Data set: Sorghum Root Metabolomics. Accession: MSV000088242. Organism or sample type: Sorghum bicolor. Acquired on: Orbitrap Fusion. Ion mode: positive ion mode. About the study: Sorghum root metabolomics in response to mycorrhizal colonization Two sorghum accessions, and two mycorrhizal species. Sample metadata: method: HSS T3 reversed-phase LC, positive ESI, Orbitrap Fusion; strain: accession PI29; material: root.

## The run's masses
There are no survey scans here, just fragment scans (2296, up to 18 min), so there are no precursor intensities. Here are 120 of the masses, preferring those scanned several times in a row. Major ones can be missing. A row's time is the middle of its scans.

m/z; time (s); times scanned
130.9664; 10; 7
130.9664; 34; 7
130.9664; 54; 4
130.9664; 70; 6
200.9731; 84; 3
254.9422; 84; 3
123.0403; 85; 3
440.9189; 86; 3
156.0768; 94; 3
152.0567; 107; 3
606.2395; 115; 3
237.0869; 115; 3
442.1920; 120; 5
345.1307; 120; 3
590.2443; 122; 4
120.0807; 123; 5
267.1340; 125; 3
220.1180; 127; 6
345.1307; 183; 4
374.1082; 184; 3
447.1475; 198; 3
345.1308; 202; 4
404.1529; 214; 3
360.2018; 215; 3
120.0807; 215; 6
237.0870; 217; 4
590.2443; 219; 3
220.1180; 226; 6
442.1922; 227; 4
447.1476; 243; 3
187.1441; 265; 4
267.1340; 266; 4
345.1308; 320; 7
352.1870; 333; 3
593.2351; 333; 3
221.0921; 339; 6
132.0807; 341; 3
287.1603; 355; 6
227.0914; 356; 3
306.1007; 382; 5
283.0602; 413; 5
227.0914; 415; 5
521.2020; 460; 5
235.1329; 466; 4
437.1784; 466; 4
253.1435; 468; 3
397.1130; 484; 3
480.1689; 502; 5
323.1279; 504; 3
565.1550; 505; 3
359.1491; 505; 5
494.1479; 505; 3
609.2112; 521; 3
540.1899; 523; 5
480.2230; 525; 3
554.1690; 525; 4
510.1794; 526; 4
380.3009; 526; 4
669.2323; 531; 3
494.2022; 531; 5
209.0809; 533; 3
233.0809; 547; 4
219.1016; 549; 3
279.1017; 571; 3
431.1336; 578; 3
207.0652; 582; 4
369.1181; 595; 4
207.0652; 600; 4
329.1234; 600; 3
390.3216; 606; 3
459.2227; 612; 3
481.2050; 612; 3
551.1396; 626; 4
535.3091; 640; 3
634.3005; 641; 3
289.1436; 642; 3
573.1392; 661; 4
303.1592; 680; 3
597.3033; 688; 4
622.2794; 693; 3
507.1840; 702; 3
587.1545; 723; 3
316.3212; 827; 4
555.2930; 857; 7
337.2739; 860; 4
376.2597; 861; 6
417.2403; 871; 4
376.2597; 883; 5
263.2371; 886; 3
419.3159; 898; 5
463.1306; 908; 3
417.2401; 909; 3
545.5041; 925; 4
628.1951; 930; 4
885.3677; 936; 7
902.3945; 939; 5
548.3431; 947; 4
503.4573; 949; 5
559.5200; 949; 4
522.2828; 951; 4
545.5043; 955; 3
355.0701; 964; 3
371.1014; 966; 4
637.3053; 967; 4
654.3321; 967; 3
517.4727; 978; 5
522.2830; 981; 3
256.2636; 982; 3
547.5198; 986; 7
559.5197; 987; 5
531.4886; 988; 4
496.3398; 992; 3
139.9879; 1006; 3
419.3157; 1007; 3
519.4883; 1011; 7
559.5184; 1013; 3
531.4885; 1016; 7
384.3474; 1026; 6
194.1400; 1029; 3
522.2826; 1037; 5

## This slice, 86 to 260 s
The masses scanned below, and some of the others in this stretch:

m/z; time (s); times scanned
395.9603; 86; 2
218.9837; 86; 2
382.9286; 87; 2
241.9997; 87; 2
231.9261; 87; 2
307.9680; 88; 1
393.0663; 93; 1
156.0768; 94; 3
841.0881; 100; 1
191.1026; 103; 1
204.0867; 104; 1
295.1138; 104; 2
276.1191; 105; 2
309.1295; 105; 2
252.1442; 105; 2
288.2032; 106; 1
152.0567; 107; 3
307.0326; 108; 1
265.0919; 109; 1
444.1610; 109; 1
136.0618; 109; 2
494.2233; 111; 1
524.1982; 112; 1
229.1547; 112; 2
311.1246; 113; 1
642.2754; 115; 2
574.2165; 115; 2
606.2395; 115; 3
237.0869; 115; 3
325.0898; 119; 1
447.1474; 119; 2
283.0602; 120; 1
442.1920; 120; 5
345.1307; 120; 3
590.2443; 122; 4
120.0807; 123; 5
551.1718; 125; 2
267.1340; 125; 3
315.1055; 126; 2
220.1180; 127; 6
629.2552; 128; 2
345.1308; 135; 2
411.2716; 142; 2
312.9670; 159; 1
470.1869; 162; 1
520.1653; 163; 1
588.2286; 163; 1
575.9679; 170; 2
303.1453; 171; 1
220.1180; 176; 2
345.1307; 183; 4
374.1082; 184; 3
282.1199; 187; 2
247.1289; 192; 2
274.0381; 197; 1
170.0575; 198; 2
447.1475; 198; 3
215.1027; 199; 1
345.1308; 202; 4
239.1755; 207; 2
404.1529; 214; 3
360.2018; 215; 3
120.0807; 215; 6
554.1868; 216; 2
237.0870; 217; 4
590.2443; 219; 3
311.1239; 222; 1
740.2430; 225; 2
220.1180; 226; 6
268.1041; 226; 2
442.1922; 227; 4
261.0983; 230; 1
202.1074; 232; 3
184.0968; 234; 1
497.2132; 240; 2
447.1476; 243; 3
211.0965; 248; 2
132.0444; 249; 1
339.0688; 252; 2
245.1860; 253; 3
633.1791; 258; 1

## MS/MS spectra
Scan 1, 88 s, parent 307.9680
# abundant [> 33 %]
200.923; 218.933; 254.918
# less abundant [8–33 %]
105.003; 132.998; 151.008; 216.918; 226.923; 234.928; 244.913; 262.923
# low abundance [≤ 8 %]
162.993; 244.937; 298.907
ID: Reads as inorganic or metal-containing ion. (p = 0.65)

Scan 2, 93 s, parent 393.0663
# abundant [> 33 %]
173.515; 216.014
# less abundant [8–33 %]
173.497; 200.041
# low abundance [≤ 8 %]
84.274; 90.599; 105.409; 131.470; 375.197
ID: Tentative composition C14H18N4NaO4S2+. (p = 0.54).
Structure candidates for C14H18N4O4S2 [M+Na]+, most likely first:
  0.36 Thiophanate, CCOC(=O)NC(=S)Nc1ccccc1NC(=S)NC(=O)OCC
  0.64 not listed

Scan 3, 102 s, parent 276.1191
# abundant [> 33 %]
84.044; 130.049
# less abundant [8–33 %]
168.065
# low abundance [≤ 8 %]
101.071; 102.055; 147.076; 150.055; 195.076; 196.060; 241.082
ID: Putatively gamma-Glutamylglutamine (C10H17N3O6, [M+H]+): NC(=O)CCC(NC(=O)CCC(N)C(=O)O)C(=O)O No standard was run, so an isomer is possible. Class: Carboxylic acids and derivatives.

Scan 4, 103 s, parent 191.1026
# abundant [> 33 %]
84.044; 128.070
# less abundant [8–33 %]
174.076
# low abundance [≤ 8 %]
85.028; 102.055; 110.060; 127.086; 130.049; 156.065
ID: Ion C7H15N2O4+, likely [M+H]+ of C7H14N2O4; structure open. (p = 0.98). Likely class: Carboxylic acids and derivatives.
Structure candidates for C7H14N2O4 [M+H]+, most likely first:
  0.41 n5-(2-hydroxyethyl)-l-glutamine, NC(CCC(=O)NCCO)C(=O)O
  0.59 not listed

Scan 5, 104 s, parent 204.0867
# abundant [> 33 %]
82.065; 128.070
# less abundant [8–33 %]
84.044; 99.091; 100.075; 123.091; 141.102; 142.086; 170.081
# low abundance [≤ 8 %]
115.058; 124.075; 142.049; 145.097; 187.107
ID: Composition C8H14NO5+; not identified further. (p = 0.99)

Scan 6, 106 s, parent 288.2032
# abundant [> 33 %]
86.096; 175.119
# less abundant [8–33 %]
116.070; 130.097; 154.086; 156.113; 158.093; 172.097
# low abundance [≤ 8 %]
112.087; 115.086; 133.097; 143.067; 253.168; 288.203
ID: Ion C12H26N5O3+, likely [M+H]+ of C12H25N5O3; structure open. (p = 0.94). Likely class: Carboxylic acids and derivatives.
Structure candidates for C12H25N5O3 [M+H]+, most likely first:
  0.24 LR dipeptide, CC(C)CC(N)C(=O)NC(CCCN=C(N)N)C(=O)O
  0.13 isoleucylarginine, CCC(C)C(N)C(=O)NC(CCCN=C(N)N)C(=O)O
  0.63 not listed

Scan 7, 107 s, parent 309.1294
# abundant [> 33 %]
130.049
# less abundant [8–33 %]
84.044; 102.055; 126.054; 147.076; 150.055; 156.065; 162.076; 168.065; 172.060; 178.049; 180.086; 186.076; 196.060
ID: Ion C11H21N2O8+, likely [M+H]+ of C11H20N2O8; structure open. (p = 0.99).
Structure candidates for C11H20N2O8 [M+H]+, most likely first:
  0.10 NC(=O)CCC(NC1OC(CO)C(O)C(O)C1O)C(=O)O
  0.90 not listed

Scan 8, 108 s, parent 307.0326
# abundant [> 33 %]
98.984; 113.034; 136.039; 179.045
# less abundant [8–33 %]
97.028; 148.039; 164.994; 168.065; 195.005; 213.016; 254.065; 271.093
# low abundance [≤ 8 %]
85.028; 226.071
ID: Composition C9H12N2O8P+; not identified further. (p = 0.99).
Structure candidates for C9H11N2O8P [M+H]+, most likely first:
  0.11 O=C1CC2OCC3OC(C4OP(=O)(O)OC34)N2C(=O)N1
  0.04 O=c1ccn2c(n1)OC1C(OP(=O)(O)O)C(CO)OC12 (in silico)
  0.85 not listed

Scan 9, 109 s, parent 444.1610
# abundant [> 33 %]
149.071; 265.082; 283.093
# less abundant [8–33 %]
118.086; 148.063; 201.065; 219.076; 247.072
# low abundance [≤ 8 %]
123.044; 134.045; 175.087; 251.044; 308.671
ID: Small ions: 123.044 C7H7O2+, 118.086 C5H12NO2+. No formula scored well. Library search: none.

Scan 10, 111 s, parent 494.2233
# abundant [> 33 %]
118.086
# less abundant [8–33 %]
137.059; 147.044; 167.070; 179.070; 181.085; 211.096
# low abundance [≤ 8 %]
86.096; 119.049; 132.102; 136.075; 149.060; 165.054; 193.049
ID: Tentative composition C21H36NO12+. (p = 0.58)

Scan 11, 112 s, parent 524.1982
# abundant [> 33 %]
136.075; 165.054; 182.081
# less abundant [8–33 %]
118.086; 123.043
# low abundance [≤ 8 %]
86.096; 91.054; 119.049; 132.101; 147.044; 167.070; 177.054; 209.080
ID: Small ions: 167.070 C9H11O3+, 136.075 C8H10NO+, 123.043 C7H7O2+, 118.086 C5H12NO2+. Commonly read as 136.075 (tyrosine immonium), though other structures fit. Formula candidates: C21H34NO14+ 0.75; C22H38NO9S2+ 0.13; C32H31NO4P+ 0.09. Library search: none.

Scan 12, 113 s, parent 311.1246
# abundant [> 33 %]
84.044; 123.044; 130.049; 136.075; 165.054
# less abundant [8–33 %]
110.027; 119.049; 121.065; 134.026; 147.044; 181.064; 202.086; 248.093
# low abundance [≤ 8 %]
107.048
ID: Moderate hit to Glutamyltyrosine, NC(CCC(=O)NC(Cc1ccc(O)cc1)C(=O)O)C(=O)O; C14H18N2O6 as [M+H]+. The formula is firmer than the structure. Compound class: Organic acids and derivatives > Carboxylic acids and derivatives.

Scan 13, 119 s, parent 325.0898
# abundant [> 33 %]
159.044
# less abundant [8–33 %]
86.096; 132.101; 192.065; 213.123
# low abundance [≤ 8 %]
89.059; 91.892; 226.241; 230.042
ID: Small ions: 132.101 C6H14NO2+, 89.059 C4H9O2+, 86.096 C5H12N+. Commonly read as 86.096 (leucine or isoleucine immonium), though other structures fit. No formula scored well. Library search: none.

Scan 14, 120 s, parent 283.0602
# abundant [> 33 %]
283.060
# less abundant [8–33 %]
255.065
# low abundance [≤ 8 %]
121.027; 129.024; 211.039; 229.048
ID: Composition C16H11O5+; not identified further. (p = 1.00)

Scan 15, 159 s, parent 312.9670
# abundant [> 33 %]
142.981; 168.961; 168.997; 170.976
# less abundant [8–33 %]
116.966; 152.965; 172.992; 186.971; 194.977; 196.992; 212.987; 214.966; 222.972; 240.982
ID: Reads as inorganic or metal-containing ion. (p = 0.80)

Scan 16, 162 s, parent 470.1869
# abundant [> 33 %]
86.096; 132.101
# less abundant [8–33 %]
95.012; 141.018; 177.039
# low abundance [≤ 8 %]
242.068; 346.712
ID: Composition C18H32NO13+; not identified further. (p = 0.99)

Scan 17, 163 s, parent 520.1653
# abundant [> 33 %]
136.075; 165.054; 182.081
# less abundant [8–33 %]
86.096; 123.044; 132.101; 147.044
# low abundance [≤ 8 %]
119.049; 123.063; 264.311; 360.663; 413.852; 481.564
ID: Ion C21H30NO14+, likely [M+H]+ of C21H29NO14; structure open. (p = 0.95)

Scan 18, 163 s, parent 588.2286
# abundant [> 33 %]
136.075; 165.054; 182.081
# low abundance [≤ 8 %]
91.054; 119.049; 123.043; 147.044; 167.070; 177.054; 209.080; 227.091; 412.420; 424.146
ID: Level 4: C26H38NO14+.

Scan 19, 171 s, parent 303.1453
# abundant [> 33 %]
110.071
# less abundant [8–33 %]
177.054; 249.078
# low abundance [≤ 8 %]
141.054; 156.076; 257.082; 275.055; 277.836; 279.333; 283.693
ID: Ion C15H19N4O3+, likely [M+H]+ of C15H18N4O3; structure open. (p = 0.98). Likely class: Carboxylic acids and derivatives.
Structure candidates for C15H18N4O3 [M+H]+, most likely first:
  0.24 Histidinyl-Phenylalanine, NC(Cc1cnc[nH]1)C(=O)NC(Cc1ccccc1)C(=O)O
  0.76 not listed

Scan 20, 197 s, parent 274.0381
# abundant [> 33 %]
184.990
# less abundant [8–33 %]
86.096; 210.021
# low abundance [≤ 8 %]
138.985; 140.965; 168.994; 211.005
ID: Ion C10H12NO6S+, likely [M+H]+ of C10H11NO6S; structure open. (p = 0.74) Likely class: Carboxylic acids and derivatives.

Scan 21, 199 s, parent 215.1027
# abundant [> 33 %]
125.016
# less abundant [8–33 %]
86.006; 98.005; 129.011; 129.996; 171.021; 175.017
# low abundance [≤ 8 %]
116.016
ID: Tentative composition C9H15N2O4+. Another ion of the same compound would help confirm this. Much of the strong signal is not assigned to this ion.

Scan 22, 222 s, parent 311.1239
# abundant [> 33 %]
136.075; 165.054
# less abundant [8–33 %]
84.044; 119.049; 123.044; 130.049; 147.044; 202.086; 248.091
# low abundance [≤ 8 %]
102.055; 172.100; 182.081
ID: Putatively Glutamyltyrosine (C14H18N2O6, [M+H]+): NC(CCC(=O)NC(Cc1ccc(O)cc1)C(=O)O)C(=O)O Regioisomers cannot be ruled out by MS2. Class: Organic acids and derivatives > Carboxylic acids and derivatives.

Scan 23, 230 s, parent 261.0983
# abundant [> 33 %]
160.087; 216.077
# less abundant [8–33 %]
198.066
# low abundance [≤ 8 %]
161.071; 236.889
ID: Ion C12H13N4O3+, likely [M+H]+ of C12H12N4O3; structure open. (p = 0.92)

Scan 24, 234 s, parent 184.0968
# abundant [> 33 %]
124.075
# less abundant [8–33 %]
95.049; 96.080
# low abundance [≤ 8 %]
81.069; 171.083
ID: Composition C9H14NO3+; not identified further. Possibly formed in the source. (p = 1.00)

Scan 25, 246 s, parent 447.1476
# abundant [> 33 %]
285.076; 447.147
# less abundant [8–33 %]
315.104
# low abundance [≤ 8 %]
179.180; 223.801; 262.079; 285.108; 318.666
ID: Mass differences fit C5H8O4 to 315.104. Tentative composition C17H28NaO12+. A better scan would help confirm this.

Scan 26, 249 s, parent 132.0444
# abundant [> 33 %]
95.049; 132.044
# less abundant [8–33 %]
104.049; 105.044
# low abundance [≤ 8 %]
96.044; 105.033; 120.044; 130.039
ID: Mass differences fit CO to 104.049. Ion C8H6NO+, likely [M+H]+ of C8H5NO; structure open.

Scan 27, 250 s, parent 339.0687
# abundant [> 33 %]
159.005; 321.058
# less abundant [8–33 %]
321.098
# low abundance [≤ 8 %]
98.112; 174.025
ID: Mass differences fit H2O to 321.058, C6H12O6 to 159.005. Composition C13H16NaO9+; not identified further. A better scan would help confirm this.

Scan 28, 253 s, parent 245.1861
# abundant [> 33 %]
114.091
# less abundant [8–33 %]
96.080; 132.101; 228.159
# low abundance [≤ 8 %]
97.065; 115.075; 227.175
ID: Mass differences fit NH3 to 228.159. [M+H]+ of C12H24N2O3, probably N-(6-aminohexanoyl)-6-aminohexanoic acid, NCCCCCC(=O)NCCCCCC(=O)O. (p = 0.73). Likely class: Fatty Acyls.
Structure candidates for C12H24N2O3 [M+H]+, most likely first:
  0.73 N-(6-aminohexanoyl)-6-aminohexanoic acid, NCCCCCC(=O)NCCCCCC(=O)O
  0.27 not listed

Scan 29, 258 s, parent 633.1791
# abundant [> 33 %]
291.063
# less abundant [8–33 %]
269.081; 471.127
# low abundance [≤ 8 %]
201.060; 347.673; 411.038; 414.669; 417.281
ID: Ion C28H34NaO15+, likely [M+Na]+ of C28H34O15; structure open. (p = 0.73)

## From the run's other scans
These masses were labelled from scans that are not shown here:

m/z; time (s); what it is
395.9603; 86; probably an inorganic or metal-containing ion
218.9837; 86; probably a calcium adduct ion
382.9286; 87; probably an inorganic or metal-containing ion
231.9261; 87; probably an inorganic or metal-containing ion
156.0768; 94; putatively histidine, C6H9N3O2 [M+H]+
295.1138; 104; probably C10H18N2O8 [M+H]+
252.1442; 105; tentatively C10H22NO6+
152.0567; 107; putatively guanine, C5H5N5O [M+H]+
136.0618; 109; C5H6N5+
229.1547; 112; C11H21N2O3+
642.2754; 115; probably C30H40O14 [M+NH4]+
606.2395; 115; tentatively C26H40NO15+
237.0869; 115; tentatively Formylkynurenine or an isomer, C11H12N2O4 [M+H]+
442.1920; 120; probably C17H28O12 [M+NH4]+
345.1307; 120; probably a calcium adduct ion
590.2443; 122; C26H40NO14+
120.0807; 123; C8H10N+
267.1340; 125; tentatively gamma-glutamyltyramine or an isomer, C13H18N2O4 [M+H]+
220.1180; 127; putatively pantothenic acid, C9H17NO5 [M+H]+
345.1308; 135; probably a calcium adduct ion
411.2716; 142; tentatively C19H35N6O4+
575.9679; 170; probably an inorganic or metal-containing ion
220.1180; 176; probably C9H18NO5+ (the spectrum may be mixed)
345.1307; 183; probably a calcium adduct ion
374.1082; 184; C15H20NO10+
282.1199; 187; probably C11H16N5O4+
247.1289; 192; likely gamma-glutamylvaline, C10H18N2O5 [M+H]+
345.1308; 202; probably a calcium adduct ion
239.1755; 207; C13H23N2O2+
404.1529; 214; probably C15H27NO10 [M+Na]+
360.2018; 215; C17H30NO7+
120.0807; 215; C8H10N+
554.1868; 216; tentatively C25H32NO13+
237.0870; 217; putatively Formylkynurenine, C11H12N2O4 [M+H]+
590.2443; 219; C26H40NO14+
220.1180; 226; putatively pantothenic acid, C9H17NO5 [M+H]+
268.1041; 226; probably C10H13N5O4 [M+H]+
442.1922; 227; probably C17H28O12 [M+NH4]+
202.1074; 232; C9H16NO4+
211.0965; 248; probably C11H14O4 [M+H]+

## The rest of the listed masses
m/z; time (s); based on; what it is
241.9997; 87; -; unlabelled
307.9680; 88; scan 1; probably an inorganic or metal-containing ion
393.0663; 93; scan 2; tentatively C14H18N4NaO4S2+
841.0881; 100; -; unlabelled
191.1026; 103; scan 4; probably C7H14N2O4 [M+H]+
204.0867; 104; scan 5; C8H14NO5+
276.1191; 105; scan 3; putatively gamma-Glutamylglutamine, C10H17N3O6 [M+H]+
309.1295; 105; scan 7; probably C11H20N2O8 [M+H]+
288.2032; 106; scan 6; probably C12H25N5O3 [M+H]+
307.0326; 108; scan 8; C9H12N2O8P+
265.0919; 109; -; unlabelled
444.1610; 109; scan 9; unlabelled
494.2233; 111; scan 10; tentatively C21H36NO12+
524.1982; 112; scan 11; unlabelled
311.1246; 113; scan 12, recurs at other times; tentatively Glutamyltyrosine or an isomer, C14H18N2O6 [M+H]+ (perhaps background, or a peak's tail)
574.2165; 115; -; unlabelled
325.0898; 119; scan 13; unlabelled
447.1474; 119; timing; probably [M+Na]+ of the molecule that gives 442.1920 (C17H28O12)
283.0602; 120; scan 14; C16H11O5+
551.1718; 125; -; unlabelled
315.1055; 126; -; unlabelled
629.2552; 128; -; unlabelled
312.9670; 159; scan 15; probably an inorganic or metal-containing ion
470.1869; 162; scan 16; C18H32NO13+
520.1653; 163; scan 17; probably C21H29NO14 [M+H]+
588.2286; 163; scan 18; C26H38NO14+
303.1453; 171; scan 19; probably C15H18N4O3 [M+H]+
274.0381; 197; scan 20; probably C10H11NO6S [M+H]+
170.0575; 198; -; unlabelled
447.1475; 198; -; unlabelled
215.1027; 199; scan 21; tentatively C9H15N2O4+ (the spectrum may be mixed)
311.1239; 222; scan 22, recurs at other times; putatively Glutamyltyrosine, C14H18N2O6 [M+H]+ (perhaps background, or a peak's tail)
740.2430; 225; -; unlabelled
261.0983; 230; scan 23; probably C12H12N4O3 [M+H]+
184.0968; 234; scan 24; C9H14NO3+
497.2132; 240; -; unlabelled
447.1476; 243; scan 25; tentatively C17H28NaO12+
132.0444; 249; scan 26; probably C8H5NO [M+H]+
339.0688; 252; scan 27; probably C13H16NaO9+
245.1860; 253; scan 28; likely N-(6-aminohexanoyl)-6-aminohexanoic acid, C12H24N2O3 [M+H]+, usually a lab contaminant
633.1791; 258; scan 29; probably C28H34O15 [M+Na]+

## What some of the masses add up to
- At 120 s, 2 masses probably come from one molecule, C17H28O12: 442.1920 [M+NH4]+ and 447.1474 [M+Na]+.